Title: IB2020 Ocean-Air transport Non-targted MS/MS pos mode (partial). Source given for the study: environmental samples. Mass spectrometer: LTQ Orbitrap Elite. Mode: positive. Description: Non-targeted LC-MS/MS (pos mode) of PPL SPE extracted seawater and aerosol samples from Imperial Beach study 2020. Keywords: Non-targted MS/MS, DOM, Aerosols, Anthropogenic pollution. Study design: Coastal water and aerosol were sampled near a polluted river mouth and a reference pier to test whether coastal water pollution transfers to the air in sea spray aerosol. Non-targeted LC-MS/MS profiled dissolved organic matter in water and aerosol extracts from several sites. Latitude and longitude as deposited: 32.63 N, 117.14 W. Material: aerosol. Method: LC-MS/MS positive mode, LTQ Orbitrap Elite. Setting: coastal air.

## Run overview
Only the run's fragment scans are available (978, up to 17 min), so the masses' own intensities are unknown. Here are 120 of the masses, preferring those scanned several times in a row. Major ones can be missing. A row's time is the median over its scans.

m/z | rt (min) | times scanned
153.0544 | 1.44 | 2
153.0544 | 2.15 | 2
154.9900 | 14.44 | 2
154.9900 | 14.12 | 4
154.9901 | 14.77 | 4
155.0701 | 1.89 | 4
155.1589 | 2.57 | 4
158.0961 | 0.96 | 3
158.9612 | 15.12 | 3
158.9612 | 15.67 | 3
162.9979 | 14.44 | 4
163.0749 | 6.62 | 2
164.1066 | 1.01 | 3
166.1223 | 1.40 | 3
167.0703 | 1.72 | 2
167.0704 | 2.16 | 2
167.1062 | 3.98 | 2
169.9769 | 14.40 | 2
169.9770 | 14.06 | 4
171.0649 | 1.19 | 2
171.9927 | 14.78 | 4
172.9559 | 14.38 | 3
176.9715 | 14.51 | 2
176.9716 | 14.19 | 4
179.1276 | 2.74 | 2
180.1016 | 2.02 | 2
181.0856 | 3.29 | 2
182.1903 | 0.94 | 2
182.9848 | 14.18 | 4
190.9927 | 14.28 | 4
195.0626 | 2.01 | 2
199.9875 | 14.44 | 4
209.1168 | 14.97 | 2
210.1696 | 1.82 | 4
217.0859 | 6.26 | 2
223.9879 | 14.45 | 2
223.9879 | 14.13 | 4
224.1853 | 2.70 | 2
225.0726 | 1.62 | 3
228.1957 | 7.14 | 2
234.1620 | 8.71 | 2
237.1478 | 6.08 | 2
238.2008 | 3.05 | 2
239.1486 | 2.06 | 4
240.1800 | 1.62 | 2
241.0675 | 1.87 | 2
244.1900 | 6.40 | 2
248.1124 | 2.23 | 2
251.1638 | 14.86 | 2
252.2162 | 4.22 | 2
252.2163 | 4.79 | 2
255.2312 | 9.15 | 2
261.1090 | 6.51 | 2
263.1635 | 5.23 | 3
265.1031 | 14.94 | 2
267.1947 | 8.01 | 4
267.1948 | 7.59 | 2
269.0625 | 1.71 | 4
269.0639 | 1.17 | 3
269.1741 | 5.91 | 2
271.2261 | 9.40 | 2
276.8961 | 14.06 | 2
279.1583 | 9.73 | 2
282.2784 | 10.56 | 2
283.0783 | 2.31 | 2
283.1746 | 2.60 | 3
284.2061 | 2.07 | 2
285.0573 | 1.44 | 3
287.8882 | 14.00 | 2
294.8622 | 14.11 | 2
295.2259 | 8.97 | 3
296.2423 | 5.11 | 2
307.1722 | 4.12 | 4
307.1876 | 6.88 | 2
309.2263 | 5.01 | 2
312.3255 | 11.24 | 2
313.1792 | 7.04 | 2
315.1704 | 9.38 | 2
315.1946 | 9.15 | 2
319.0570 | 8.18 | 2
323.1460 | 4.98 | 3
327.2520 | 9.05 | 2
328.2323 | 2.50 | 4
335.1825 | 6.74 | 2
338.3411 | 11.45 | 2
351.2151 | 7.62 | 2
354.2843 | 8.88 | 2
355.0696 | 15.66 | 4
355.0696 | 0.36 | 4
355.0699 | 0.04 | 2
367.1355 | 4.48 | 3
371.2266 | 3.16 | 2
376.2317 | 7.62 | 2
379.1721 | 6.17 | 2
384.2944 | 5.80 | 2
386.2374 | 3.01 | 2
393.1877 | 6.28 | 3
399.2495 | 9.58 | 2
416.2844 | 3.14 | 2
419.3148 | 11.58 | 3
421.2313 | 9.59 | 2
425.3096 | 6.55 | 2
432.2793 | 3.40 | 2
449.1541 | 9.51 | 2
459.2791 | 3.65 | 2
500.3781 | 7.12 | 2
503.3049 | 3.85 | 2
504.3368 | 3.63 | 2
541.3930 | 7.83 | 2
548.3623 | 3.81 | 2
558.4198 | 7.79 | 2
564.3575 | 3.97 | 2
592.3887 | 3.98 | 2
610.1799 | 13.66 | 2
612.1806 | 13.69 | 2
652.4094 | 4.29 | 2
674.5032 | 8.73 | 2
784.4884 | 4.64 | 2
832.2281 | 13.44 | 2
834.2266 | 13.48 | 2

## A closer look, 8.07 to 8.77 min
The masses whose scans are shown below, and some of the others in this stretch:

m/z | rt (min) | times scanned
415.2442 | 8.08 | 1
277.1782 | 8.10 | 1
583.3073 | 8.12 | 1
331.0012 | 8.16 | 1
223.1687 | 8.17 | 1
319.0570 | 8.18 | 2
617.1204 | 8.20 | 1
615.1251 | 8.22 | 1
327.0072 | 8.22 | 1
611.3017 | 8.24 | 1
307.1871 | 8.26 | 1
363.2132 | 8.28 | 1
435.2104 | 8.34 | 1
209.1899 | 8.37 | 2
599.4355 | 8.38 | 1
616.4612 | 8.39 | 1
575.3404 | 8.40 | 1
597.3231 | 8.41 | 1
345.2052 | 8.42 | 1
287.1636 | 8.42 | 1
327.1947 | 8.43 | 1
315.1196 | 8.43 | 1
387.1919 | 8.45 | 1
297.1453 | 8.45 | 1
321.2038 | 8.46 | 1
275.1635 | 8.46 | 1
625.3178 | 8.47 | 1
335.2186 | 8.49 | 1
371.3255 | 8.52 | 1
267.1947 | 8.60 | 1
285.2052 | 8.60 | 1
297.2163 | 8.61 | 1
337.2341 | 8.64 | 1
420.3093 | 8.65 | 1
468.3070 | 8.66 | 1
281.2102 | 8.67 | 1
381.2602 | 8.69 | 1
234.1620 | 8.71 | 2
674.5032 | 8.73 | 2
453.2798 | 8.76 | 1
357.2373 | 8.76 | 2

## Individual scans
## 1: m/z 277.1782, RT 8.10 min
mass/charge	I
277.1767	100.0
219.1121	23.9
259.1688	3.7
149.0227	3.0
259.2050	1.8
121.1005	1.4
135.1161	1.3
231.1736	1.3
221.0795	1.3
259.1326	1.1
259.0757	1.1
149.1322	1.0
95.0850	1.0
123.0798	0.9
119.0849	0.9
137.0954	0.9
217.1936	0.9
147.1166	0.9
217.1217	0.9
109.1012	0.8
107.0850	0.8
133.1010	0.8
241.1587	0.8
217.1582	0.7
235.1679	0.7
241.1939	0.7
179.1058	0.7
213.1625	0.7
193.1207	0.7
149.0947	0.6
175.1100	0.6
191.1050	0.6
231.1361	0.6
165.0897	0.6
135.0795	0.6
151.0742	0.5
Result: By mass alone: 135.1161 C10H15+, 121.1005 C9H13+.

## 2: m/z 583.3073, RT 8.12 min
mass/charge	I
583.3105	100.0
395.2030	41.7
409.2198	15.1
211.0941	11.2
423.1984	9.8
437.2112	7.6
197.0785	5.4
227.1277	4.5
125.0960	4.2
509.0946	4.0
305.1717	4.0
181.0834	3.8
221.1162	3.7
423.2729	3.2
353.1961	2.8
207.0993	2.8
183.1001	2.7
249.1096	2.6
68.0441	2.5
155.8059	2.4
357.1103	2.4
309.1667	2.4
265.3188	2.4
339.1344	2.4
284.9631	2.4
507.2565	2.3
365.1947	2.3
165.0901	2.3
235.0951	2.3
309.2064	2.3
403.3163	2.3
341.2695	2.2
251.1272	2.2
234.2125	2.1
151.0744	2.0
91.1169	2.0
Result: By mass alone: 125.0960 C8H13O+.

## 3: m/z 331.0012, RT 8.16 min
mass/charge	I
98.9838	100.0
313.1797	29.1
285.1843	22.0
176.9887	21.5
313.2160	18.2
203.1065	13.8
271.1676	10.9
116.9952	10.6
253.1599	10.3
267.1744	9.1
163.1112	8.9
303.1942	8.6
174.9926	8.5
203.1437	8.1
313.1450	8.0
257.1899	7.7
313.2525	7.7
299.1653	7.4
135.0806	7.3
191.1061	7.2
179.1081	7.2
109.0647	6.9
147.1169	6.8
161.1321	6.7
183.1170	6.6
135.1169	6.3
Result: By mass alone: 109.0647 C7H9O+.

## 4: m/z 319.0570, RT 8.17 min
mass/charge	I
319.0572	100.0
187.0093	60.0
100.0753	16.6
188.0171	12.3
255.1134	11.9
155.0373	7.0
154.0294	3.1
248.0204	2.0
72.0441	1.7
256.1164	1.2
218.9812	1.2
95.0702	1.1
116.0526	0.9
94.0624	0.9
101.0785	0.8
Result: C10H20N2NaO2S3+; most likely C10H20N2O2S3 as [M+Na]+. No structure assigned. Estimated probability 0.80.
Annotated peaks:
  100.0753 C5H10NO+
  154.0294 C5H9NNaOS+
  188.0171 C5H11NNaOS2+
  255.1134 C10H20N2NaO2S+ (S2 lost)
  319.0572 C10H20N2NaO2S3+ (precursor)
Structure candidates for C10H20N2O2S3 [M+Na]+, most likely first:
  0.20 CCN(CC)C(=O)SSSC(=O)N(CC)CC (in silico)
  0.80 other

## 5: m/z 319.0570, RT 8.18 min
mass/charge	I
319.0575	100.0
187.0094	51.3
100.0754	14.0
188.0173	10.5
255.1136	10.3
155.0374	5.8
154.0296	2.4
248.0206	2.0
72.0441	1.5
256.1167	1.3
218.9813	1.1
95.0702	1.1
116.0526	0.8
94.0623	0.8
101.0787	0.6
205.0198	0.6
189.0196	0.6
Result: C10H20N2NaO2S3+; most likely C10H20N2O2S3 as [M+Na]+. No structure assigned. Estimated probability 0.80.
Annotated peaks:
  100.0754 C5H10NO+
  154.0296 C5H9NNaOS+
  188.0173 C5H11NNaOS2+
  255.1136 C10H20N2NaO2S+ (S2 lost)
  319.0575 C10H20N2NaO2S3+ (precursor)
Structure candidates for C10H20N2O2S3 [M+Na]+, most likely first:
  0.20 CCN(CC)C(=O)SSSC(=O)N(CC)CC (in silico)
  0.80 other

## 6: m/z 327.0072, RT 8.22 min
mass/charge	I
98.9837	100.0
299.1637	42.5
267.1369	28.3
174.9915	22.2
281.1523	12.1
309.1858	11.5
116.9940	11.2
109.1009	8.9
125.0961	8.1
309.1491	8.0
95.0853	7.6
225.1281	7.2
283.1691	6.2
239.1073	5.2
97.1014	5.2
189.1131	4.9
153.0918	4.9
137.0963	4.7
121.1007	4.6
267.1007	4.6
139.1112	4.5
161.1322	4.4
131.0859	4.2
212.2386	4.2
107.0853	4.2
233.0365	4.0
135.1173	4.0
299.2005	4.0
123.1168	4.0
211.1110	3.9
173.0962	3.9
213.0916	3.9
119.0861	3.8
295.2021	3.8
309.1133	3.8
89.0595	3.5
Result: Tentative composition C9H19Cl3O4P+. Estimated probability 0.85.
Annotated peaks:
  95.0853 C7H11+
  97.1014 C7H13+
  107.0853 C8H11+
  109.1009 C8H13+
  121.1007 C9H13+
  125.0961 C8H13O+
  137.0963 C9H13O+
  139.1112 C9H15O+

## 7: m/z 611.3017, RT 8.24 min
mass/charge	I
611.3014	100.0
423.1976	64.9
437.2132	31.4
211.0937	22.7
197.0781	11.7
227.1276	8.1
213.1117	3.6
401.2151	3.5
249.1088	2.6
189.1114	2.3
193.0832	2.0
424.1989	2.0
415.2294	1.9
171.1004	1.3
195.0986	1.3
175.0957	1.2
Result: Tentative composition C29H48NaO12+.
Annotated peaks:
  197.0781 C8H14NaO4+
  211.0937 C9H16NaO4+
  213.1117 C11H17O4+
  227.1276 C12H19O4+
  249.1088 C12H18NaO4+
  401.2151 C20H33O8+
  423.1976 C20H32NaO8+
  437.2132 C21H34NaO8+
  611.3014 C29H48NaO12+ (precursor)

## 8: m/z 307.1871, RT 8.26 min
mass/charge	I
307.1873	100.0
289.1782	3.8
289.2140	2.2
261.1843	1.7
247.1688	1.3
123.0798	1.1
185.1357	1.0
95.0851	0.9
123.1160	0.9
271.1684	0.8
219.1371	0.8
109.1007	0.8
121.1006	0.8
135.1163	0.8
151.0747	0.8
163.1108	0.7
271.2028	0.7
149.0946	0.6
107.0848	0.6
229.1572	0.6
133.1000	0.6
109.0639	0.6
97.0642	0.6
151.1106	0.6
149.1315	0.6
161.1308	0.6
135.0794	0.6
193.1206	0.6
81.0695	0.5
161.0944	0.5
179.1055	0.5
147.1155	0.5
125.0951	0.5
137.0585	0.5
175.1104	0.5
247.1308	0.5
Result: Tentative composition C16H28NaO4+. This spectrum alone may not be enough to confirm it. Estimated probability 0.66.
Annotated peaks:
  81.0695 C6H9+
  95.0851 C7H11+
  97.0642 C6H9O+
  107.0848 C8H11+
  109.0639 C7H9O+
  109.1007 C8H13+
  121.1006 C9H13+
  123.0798 C8H11O+
  123.1160 C9H15+
  125.0951 C8H13O+
  133.1000 C10H13+
  135.0794 C9H11O+
  135.1163 C10H15+
  137.0585 C8H9O2+
  147.1155 C11H15+
  149.0946 C10H13O+
  149.1315 C11H17+
  151.0747 C9H11O2+
  151.1106 C10H15O+
  163.1108 C11H15O+
  179.1055 C11H15O2+
  193.1206 C12H17O2+
  219.1371 C14H19O2+
  229.1572 C16H21O+
  247.1688 C16H23O2+
  307.1873 C16H28NaO4+ (precursor)

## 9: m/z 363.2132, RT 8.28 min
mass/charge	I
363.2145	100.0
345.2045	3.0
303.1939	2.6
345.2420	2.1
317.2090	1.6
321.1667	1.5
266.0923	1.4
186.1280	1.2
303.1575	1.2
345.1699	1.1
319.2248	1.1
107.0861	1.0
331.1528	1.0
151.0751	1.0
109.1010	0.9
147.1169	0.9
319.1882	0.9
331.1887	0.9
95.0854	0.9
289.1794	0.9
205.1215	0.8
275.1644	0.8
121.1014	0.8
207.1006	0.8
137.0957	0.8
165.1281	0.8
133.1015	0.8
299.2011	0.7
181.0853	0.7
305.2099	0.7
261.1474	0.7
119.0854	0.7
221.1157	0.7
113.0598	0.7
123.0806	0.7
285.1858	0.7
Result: C19H32NaO5+; most likely C19H32O5 as [M+Na]+. No structure assigned. This scan alone may not settle the call. Estimated probability 0.74.
Annotated peaks:
  95.0854 C7H11+
  107.0861 C8H11+
  109.1010 C8H13+
  113.0598 C6H9O2+
  119.0854 C9H11+
  121.1014 C9H13+
  123.0806 C8H11O+
  133.1015 C10H13+
  137.0957 C9H13O+
  147.1169 C11H15+
  151.0751 C9H11O2+
  181.0853 C10H13O3+
  205.1215 C13H17O2+
  207.1006 C12H15O3+
  221.1157 C13H17O3+
  261.1474 C16H21O3+
  289.1794 C18H25O3+
  303.1939 C19H27O3+
  305.2099 C19H29O3+
  321.1667 C16H26NaO5+ (C3H6 lost)
  363.2145 C19H32NaO5+ (precursor)

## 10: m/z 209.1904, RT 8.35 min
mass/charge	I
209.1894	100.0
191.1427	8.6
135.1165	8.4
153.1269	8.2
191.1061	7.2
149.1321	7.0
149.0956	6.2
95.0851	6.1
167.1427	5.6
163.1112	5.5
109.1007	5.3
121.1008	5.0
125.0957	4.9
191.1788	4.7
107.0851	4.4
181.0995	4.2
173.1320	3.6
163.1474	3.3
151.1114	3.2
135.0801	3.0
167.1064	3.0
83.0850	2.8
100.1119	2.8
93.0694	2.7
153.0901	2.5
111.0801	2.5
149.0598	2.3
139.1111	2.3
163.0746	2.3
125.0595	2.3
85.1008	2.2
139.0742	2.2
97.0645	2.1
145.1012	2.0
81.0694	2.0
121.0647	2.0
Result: Composition C14H25O+; not identified further. Estimated probability 1.00.
Annotated peaks:
  81.0694 C6H9+
  83.0850 C6H11+
  85.1008 C6H13+
  93.0694 C7H9+
  95.0851 C7H11+
  97.0645 C6H9O+
  107.0851 C8H11+
  109.1007 C8H13+
  111.0801 C7H11O+ (C7H14 lost)
  121.1008 C9H13+ (C5H12O lost)
  125.0957 C8H13O+ (C6H12 lost)
  135.1165 C10H15+ (C4H10O lost)
  139.1111 C9H15O+ (C5H10 lost)
  149.1321 C11H17+ (C3H8O lost)
  151.1114 C10H15O+ (C4H10 lost)
  153.1269 C10H17O+ (C4H8 lost)
  163.1474 C12H19+ (C2H6O lost)
  167.1427 C11H19O+ (C3H6 lost)
  191.1788 C14H23+ (H2O lost)
  209.1894 C14H25O+ (precursor)

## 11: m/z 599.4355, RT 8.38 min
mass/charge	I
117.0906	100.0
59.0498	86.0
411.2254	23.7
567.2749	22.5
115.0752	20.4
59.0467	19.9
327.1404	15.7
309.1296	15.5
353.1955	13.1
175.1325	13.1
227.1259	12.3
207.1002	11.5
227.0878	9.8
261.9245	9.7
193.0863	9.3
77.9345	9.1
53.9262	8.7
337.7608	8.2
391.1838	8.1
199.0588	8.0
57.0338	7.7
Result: [M+H]+ of C30H62O11, probably PPG (10), CC(O)COC(C)COC(C)COC(C)COC(C)COC(C)COC(C)COC(C)COC(C)COC(C)CO. Estimated probability 0.78. Class: Organooxygen compounds. This scan alone may not settle the call.
Annotated peaks:
  57.0338 C3H5O+
  59.0498 C3H7O+
  115.0752 C6H11O2+
  117.0906 C6H13O2+
  175.1325 C9H19O3+
  199.0588 C9H11O5+
  207.1002 C12H15O3+
Structure candidates for C30H62O11 [M+H]+, most likely first:
  0.78 PPG (10), CC(O)COC(C)COC(C)COC(C)COC(C)COC(C)COC(C)COC(C)COC(C)COC(C)CO
  0.12 CC(O)COC(C)COC(C)COC(C)COC(C)COCC(C)OCC(C)OCC(C)OCC(C)OCC(C)O
  0.10 other

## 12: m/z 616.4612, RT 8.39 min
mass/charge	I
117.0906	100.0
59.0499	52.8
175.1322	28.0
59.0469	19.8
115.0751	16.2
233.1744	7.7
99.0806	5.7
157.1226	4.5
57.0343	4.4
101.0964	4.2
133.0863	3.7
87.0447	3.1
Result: Comes out with scan 11, and the two masses fit one molecule, C30H62O11, as [M+H]+ there and [M+NH4]+ here. [M+NH4]+ of C30H62O11; best candidate, uncertain: PPG (10), CC(O)COC(C)COC(C)COC(C)COC(C)COC(C)COC(C)COC(C)COC(C)COC(C)CO. Estimated probability 0.65. Class: Organooxygen compounds.
Annotated peaks:
  99.0806 C6H11O+
  101.0964 C6H13O+
  115.0751 C6H11O2+
  117.0906 C6H13O2+
  157.1226 C9H17O2+
  175.1322 C9H19O3+
  233.1744 C12H25O4+
Structure candidates for C30H62O11 [M+NH4]+, most likely first:
  0.65 PPG (10), CC(O)COC(C)COC(C)COC(C)COC(C)COC(C)COC(C)COC(C)COC(C)COC(C)CO
  0.07 CC(O)COC(C)COC(C)COC(C)COC(C)COCC(C)OCC(C)OCC(C)OCC(C)OCC(C)O
  0.28 other

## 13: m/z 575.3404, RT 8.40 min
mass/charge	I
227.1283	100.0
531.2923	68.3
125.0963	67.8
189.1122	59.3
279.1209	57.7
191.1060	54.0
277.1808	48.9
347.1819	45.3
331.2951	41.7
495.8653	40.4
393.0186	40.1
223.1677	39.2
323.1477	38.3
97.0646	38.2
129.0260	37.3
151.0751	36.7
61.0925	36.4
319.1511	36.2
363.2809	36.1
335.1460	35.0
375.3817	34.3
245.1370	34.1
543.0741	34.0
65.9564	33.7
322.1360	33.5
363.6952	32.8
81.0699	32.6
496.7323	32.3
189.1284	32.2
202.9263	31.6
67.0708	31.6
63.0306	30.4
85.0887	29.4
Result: Composition C29H51O11+; not identified further. This scan alone may not settle the call.

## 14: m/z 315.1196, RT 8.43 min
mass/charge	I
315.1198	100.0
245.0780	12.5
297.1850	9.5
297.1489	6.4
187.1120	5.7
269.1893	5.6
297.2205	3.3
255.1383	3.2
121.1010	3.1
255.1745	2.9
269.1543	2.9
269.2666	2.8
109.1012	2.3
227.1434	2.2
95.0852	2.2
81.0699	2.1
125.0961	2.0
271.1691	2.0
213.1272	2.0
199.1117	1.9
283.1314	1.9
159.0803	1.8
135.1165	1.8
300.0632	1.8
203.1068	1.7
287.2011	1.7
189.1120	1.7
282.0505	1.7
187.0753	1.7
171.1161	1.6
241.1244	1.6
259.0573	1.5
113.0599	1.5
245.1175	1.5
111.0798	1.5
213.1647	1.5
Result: Mass differences fit C4H8 to 259.0573. By mass alone: 171.1161 C13H15+, 135.1165 C10H15+, 121.1010 C9H13+, 111.0798 C7H11O+, 109.1012 C8H13+, 95.0852 C7H11+, 81.0699 C6H9+.

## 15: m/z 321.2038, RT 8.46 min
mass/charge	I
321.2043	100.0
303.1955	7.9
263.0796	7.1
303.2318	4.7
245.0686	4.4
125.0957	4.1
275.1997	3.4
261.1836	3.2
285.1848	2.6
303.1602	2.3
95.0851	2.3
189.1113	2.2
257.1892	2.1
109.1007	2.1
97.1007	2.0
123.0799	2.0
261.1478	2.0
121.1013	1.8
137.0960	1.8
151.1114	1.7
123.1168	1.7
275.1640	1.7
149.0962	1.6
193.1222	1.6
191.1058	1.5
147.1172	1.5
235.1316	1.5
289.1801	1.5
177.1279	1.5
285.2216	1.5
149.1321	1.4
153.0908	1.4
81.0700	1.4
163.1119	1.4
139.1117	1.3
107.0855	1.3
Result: Mass differences fit C2H4O2 to 261.1836. By mass alone: 153.0908 C9H13O2+, 151.1114 C10H15O+, 149.1321 C11H17+, 139.1117 C9H15O+, 137.0960 C9H13O+, 125.0957 C8H13O+, 123.1168 C9H15+, 123.0799 C8H11O+, 109.1007 C8H13+, 107.0855 C8H11+, 97.1007 C7H13+, 95.0851 C7H11+, 81.0700 C6H9+.

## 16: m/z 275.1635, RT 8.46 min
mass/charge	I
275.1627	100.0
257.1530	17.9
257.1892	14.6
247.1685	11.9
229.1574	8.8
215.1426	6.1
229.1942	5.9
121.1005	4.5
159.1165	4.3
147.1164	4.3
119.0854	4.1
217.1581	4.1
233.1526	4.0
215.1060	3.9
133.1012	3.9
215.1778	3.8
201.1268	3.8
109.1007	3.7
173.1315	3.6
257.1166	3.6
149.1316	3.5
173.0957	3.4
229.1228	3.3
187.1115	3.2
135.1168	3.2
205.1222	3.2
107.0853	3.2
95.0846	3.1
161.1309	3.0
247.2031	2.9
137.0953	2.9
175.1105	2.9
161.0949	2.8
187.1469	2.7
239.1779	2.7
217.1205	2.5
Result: Tentative composition C17H23O3+. This ion alone may not settle the call. Estimated probability 0.73.
Annotated peaks:
  95.0846 C7H11+
  107.0853 C8H11+
  109.1007 C8H13+
  119.0854 C9H11+
  121.1005 C9H13+
  133.1012 C10H13+
  135.1168 C10H15+
  137.0953 C9H13O+
  147.1164 C11H15+
  149.1316 C11H17+
  159.1165 C12H15+
  161.0949 C11H13O+
  161.1309 C12H17+
  173.0957 C12H13O+
  173.1315 C13H17+
  175.1105 C12H15O+
  187.1115 C13H15O+ (C4H8O2 lost)
  187.1469 C14H19+ (C3H4O3 lost)
  201.1268 C14H17O+ (C3H6O2 lost)
  205.1222 C13H17O2+ (C4H6O lost)
  215.1060 C14H15O2+ (C3H8O lost)
  215.1426 C15H19O+ (C2H4O2 lost)
  217.1205 C14H17O2+ (C3H6O lost)
  217.1581 C15H21O+ (C2H2O2 lost)
  229.1574 C16H21O+ (CH2O2 lost)
  233.1526 C15H21O2+ (C2H2O lost)
  247.1685 C16H23O2+ (CO lost)
  257.1530 C17H21O2+ (H2O lost)
  275.1627 C17H23O3+ (precursor)

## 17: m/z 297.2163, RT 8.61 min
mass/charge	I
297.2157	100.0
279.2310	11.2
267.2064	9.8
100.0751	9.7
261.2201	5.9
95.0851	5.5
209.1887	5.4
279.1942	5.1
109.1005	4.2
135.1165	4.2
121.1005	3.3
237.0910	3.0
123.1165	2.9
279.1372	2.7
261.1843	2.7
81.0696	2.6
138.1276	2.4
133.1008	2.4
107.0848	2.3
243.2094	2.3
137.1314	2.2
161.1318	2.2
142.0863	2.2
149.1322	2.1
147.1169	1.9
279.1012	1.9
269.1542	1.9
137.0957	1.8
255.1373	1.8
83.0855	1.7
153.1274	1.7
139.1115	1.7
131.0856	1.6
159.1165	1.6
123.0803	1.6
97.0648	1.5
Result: Tentative composition C16H29N2O3+. This spectrum alone may not be enough to confirm it. Estimated probability 0.63.
Annotated peaks:
  81.0696 C6H9+
  83.0855 C6H11+
  95.0851 C7H11+
  97.0648 C6H9O+
  100.0751 C5H10NO+
  107.0848 C8H11+
  109.1005 C8H13+
  121.1005 C9H13+
  123.0803 C8H11O+
  123.1165 C9H15+
  131.0856 C10H11+
  133.1008 C10H13+
  135.1165 C10H15+
  137.0957 C9H13O+
  137.1314 C10H17+
  138.1276 C9H16N+
  139.1115 C9H15O+
  142.0863 C7H12NO2+
  147.1169 C11H15+
  149.1322 C11H17+
  153.1274 C10H17O+
  159.1165 C12H15+
  161.1318 C12H17+
  209.1887 C14H25O+ (C2H4N2O2 lost)
  267.2064 C15H27N2O2+ (CH2O lost)
  297.2157 C16H29N2O3+ (precursor)

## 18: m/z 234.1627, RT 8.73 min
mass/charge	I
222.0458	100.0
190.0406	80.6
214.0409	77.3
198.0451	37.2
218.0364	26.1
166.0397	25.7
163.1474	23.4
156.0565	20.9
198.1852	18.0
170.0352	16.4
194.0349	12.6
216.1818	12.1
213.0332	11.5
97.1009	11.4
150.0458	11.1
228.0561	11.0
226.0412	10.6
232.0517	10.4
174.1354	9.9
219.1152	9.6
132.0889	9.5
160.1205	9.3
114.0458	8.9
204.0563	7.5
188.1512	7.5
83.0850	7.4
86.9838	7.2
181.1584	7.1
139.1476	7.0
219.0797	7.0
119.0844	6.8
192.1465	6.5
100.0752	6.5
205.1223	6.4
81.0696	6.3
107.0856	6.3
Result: Mass differences fit HCl to 198.1852. By mass alone: 163.1474 C12H19+, 139.1476 C10H19+, 100.0752 C5H10NO+, 97.1009 C7H13+, 83.0850 C6H11+.

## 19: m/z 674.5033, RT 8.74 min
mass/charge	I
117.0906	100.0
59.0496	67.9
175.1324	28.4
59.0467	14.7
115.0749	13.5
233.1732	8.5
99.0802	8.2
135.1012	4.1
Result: [M+NH4]+ of C33H68O12, probably PPG (11), CC(O)COC(C)COC(C)COC(C)COC(C)COC(C)COC(C)COC(C)COC(C)COC(C)COC(C)CO. Estimated probability 0.88. Class: Organooxygen compounds.
Annotated peaks:
  59.0496 C3H7O+
  99.0802 C6H11O+
  115.0749 C6H11O2+
  117.0906 C6H13O2+
  135.1012 C6H15O3+
  175.1324 C9H19O3+
  233.1732 C12H25O4+
Structure candidates for C33H68O12 [M+NH4]+, most likely first:
  0.88 PPG (11), CC(O)COC(C)COC(C)COC(C)COC(C)COC(C)COC(C)COC(C)COC(C)COC(C)COC(C)CO
  0.12 other

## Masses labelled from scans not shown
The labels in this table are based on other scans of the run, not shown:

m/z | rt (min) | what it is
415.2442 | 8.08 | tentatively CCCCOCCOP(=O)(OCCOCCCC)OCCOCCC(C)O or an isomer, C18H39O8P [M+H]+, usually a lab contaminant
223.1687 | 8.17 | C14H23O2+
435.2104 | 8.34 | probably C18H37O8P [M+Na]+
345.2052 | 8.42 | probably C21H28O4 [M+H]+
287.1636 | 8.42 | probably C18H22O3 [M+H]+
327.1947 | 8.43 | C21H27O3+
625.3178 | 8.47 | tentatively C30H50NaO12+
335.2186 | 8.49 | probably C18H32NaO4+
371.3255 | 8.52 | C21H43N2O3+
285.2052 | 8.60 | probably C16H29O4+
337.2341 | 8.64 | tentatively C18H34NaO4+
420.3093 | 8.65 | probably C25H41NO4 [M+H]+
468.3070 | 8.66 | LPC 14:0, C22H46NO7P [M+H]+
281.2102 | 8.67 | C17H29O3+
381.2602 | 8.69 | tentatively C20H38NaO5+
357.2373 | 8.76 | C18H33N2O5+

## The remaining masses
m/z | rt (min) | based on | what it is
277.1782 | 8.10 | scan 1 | unknown
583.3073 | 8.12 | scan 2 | unknown
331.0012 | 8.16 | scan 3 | unknown
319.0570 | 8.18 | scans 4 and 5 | probably C10H20N2O2S3 [M+Na]+
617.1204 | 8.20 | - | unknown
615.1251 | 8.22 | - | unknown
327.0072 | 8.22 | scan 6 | tentatively C9H19Cl3O4P+
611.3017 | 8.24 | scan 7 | tentatively C29H48NaO12+
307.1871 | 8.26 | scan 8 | tentatively C16H28NaO4+
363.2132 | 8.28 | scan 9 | probably C19H32O5 [M+Na]+
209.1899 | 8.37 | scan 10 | C14H25O+
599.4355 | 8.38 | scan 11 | likely PPG (10), C30H62O11 [M+H]+, usually a lab contaminant
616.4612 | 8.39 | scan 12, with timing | probably [M+NH4]+ of the molecule that gives 599.4355 (likely PPG (10)), usually a lab contaminant
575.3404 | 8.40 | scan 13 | probably C29H51O11+
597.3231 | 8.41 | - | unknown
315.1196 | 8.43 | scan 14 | unknown
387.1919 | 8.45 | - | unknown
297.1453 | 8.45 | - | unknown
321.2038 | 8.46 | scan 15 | unknown
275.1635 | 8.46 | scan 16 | tentatively C17H23O3+
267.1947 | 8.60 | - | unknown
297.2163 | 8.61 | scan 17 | tentatively C16H29N2O3+
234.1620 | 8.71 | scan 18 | unknown
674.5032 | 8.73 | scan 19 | likely PPG (11), C33H68O12 [M+NH4]+, usually a lab contaminant
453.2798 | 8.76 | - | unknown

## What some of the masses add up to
- At 8.38 min, 2 masses probably come from one molecule, likely PPG (10) (C30H62O11), usually a lab contaminant: 599.4355 [M+H]+ and 616.4612 [M+NH4]+.